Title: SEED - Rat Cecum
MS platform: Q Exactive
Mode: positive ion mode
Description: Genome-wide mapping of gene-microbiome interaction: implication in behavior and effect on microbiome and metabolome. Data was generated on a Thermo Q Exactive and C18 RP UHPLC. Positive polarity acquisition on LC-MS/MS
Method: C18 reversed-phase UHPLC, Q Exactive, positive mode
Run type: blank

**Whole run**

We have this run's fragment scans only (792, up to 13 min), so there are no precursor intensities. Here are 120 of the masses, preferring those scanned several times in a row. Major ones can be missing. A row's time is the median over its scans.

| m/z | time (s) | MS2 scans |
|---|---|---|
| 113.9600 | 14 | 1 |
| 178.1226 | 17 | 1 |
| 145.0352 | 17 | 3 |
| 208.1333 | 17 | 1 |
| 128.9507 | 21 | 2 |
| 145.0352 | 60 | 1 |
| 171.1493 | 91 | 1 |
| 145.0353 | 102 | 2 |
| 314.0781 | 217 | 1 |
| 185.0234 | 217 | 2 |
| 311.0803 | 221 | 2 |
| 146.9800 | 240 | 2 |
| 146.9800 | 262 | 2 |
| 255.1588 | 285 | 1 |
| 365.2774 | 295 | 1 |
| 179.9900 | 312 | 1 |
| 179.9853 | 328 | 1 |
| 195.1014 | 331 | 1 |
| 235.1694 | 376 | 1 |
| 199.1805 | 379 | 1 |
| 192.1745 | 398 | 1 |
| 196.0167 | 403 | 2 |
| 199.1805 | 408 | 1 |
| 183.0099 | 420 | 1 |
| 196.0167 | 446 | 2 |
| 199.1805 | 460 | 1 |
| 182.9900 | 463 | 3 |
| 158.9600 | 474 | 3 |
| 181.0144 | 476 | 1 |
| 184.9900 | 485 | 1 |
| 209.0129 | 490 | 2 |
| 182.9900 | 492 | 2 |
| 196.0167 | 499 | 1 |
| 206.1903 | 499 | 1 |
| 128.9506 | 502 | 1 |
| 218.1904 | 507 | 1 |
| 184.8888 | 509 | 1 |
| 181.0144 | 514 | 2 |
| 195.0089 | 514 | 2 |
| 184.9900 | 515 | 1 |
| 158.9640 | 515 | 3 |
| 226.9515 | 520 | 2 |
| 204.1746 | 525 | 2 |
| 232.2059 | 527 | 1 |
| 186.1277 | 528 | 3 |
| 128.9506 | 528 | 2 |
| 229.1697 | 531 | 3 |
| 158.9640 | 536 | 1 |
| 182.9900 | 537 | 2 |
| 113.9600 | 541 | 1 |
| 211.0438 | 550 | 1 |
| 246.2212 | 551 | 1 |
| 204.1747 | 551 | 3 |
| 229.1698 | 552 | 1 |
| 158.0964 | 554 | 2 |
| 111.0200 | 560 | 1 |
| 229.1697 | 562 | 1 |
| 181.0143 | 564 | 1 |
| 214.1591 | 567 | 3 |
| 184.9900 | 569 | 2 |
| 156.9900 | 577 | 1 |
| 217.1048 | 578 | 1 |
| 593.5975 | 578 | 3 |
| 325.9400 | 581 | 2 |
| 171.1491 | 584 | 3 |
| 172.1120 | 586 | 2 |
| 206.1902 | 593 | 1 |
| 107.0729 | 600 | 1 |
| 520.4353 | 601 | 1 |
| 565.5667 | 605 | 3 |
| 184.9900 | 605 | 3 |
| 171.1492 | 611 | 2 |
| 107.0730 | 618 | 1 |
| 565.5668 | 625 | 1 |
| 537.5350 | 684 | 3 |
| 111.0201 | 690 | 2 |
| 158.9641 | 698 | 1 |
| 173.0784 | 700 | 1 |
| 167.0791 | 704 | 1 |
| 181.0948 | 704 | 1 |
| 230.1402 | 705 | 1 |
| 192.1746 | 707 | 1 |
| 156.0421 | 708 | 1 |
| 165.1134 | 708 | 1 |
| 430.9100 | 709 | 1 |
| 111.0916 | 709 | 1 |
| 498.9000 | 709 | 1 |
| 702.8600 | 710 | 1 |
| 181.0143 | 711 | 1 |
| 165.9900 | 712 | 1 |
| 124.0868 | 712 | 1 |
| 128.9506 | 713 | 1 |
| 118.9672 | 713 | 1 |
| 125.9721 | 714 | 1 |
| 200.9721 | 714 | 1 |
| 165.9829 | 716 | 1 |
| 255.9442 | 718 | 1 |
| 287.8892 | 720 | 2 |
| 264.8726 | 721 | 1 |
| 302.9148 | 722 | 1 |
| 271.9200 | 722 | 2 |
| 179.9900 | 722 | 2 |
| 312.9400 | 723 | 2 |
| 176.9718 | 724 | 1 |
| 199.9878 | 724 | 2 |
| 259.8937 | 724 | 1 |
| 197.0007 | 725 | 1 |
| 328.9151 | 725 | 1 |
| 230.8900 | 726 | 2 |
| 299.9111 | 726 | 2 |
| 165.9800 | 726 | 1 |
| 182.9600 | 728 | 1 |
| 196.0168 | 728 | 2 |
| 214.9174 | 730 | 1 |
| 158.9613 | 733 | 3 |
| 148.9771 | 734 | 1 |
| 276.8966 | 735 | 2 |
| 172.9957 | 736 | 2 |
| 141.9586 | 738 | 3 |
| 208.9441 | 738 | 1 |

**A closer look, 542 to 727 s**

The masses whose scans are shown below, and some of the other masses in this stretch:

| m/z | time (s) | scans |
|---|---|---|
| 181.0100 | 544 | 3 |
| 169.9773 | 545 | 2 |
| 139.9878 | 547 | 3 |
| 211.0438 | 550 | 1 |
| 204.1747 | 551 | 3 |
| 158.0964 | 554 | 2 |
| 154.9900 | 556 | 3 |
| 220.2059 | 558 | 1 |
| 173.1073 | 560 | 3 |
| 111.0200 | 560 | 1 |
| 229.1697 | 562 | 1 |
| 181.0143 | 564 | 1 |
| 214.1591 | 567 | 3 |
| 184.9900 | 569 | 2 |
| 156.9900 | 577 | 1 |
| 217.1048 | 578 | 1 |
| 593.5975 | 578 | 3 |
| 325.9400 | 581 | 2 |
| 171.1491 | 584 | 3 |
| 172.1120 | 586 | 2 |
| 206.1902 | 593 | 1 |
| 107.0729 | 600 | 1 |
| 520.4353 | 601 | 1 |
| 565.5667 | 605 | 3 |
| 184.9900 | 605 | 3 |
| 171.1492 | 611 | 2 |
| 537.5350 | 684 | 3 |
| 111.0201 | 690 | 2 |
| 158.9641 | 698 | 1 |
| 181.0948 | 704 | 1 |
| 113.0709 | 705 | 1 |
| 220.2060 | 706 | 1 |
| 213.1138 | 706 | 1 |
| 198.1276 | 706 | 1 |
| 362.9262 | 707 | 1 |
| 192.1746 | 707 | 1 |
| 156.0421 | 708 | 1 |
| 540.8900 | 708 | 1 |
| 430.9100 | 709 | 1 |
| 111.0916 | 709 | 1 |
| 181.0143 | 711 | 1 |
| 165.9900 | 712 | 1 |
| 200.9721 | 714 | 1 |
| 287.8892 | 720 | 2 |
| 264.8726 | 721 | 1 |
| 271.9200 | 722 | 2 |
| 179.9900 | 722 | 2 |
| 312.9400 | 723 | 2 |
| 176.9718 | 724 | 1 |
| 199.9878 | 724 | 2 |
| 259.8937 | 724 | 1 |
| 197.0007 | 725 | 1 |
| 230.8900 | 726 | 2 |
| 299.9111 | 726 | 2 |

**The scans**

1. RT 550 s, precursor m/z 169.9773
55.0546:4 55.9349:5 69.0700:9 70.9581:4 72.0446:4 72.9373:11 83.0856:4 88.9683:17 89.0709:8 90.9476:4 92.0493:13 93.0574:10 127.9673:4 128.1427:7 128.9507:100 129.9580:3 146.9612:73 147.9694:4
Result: Reads as inorganic or metal-containing ion. Estimated probability 0.80.

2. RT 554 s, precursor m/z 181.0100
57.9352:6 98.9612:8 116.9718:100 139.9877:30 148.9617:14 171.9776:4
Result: Reads as inorganic or metal-containing ion. Estimated probability 0.80.

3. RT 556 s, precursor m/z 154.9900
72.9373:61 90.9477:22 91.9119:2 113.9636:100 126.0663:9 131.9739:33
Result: Reads as inorganic or metal-containing ion. Estimated probability 0.80.

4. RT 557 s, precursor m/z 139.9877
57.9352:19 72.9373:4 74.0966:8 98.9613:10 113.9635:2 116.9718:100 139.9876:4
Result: Reads as inorganic or metal-containing ion. A better scan would help confirm this. Estimated probability 0.78.

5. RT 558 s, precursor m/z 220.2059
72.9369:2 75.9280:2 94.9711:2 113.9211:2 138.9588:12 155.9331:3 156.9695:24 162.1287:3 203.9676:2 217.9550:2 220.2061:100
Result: Reads as inorganic or metal-containing ion. Estimated probability 0.80.

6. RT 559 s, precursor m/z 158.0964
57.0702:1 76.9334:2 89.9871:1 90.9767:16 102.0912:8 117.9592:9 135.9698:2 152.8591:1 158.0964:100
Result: Reads as inorganic or metal-containing ion. A better scan would help confirm this. Estimated probability 0.78.

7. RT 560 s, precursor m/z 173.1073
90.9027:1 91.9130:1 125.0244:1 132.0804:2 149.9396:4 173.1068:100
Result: The ion is C11H13N2+. A better scan would help confirm this.

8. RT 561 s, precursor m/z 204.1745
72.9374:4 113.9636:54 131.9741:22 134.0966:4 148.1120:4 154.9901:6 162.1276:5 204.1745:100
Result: Best ion formula, uncertain: C14H22N+. A better scan would help confirm this.

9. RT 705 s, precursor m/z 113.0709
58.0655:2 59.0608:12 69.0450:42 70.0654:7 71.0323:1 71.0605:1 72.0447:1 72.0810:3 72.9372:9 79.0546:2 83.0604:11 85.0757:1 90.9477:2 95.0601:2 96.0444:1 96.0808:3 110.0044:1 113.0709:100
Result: Ion C5H9N2O+, likely [M+H]+ of C5H8N2O; structure open. Estimated probability 0.90.
Peak formulas, by exact mass: 59.0608: C2H7N2+ (C3H2O lost); 69.0450: C3H5N2+ (C2H4O lost); 70.0654: C4H8N+ (HNCO lost); 83.0604: C4H7N2+ (CH2O lost); 95.0601: C5H7N2+ (H2O lost); 113.0709: C5H9N2O+ (precursor)
Candidates for C5H8N2O [M+H]+, with the chance of each: OCCn1ccnc1 (0.18); not listed (0.82)

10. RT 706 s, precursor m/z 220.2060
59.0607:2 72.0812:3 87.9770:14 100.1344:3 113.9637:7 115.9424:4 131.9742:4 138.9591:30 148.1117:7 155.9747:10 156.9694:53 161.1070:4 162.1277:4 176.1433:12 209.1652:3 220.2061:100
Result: The ion is C15H26N+. A better scan would help confirm this.

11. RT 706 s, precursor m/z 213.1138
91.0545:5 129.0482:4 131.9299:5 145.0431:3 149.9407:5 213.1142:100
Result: Best ion formula, uncertain: C12H13N4+. A better scan would help confirm this.

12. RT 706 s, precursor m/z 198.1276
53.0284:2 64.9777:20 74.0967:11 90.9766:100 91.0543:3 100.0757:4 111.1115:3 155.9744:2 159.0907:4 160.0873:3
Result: The ion is C14H16N+. A better scan would help confirm this. Much of the strong signal is not assigned to this ion.

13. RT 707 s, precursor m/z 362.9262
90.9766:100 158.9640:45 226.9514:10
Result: Reads as salt cluster ion. Estimated probability 0.94.

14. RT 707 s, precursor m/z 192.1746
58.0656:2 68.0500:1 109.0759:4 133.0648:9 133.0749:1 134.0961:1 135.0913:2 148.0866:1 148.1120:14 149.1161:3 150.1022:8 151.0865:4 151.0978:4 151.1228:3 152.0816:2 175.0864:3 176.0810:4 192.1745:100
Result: Best ion formula, uncertain: C13H22N+.

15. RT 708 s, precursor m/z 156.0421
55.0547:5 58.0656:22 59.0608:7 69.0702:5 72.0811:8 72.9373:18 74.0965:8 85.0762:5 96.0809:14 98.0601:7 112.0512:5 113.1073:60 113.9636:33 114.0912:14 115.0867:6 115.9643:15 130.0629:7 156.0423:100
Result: Reads as inorganic or metal-containing ion. A better scan would help confirm this. Estimated probability 0.78.

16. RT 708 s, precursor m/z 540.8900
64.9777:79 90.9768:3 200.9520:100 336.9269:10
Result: Reads as inorganic or metal-containing ion. Estimated probability 0.80.

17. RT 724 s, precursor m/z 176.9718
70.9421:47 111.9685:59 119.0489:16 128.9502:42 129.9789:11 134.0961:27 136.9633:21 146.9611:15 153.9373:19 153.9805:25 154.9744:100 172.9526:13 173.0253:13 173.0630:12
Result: Reads as inorganic or metal-containing ion. Estimated probability 0.80.

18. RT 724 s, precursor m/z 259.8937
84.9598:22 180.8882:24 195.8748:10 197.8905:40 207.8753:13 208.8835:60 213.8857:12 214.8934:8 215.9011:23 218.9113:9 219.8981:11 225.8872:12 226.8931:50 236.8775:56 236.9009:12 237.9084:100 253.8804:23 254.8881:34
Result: Reads as inorganic or metal-containing ion. Estimated probability 0.80.

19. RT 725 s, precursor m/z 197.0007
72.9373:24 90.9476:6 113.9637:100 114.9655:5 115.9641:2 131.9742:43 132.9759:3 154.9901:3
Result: Reads as inorganic or metal-containing ion. Estimated probability 0.80.

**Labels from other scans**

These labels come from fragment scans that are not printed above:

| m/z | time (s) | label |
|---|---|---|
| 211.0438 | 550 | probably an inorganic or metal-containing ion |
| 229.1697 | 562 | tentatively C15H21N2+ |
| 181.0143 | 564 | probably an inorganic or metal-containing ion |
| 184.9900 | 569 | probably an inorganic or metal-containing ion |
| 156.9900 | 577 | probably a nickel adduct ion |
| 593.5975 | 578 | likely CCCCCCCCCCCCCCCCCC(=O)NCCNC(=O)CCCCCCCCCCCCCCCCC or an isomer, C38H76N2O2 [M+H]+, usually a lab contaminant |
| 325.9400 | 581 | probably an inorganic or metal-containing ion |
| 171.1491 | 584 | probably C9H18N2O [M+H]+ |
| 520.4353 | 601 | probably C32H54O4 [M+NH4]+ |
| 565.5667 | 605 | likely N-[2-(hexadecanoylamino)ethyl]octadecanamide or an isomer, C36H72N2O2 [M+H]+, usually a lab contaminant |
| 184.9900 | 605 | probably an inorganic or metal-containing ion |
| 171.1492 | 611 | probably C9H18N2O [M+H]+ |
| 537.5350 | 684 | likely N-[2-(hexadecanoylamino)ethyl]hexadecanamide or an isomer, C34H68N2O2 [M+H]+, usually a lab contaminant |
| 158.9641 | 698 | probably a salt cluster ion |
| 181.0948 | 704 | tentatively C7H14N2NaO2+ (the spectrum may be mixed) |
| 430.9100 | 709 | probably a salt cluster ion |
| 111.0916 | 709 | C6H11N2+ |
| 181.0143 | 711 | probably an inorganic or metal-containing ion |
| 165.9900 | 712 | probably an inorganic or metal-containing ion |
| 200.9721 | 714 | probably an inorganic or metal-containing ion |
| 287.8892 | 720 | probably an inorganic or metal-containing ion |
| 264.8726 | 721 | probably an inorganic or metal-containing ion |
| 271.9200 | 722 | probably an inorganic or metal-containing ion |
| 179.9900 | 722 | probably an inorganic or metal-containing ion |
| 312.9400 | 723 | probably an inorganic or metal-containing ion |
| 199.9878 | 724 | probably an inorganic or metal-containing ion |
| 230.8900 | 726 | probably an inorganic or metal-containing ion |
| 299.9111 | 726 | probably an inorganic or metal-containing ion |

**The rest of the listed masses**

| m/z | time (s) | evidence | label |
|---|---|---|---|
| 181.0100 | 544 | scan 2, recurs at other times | probably an inorganic or metal-containing ion (perhaps background, or a peak's tail) |
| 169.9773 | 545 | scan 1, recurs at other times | probably an inorganic or metal-containing ion (perhaps background, or a peak's tail) |
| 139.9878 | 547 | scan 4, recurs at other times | probably an inorganic or metal-containing ion (perhaps background, or a peak's tail) |
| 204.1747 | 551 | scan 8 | tentatively C14H22N+ |
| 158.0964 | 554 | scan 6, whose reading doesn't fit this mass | unassigned |
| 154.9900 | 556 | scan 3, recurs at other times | probably an inorganic or metal-containing ion (perhaps background, or a peak's tail) |
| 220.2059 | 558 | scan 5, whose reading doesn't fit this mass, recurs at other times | unassigned (perhaps background, or a peak's tail) |
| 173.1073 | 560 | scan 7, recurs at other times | probably C11H13N2+ (perhaps background, or a peak's tail) |
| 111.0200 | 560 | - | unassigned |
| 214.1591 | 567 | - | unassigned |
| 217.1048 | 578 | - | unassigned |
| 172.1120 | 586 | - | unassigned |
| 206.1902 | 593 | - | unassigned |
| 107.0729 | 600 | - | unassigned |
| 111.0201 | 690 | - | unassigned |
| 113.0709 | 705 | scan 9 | probably C5H8N2O [M+H]+ |
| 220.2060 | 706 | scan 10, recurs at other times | probably C15H26N+ (perhaps background, or a peak's tail) |
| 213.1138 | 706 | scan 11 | tentatively C12H13N4+ |
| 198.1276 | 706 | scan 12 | probably C14H16N+ (the spectrum may be mixed) |
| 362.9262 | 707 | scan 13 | probably a salt cluster ion |
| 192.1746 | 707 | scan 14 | tentatively C13H22N+ |
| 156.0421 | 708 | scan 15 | probably an inorganic or metal-containing ion |
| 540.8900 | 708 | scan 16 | probably an inorganic or metal-containing ion |
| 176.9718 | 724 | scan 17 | probably an inorganic or metal-containing ion |
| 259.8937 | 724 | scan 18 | probably an inorganic or metal-containing ion |
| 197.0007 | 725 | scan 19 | probably an inorganic or metal-containing ion |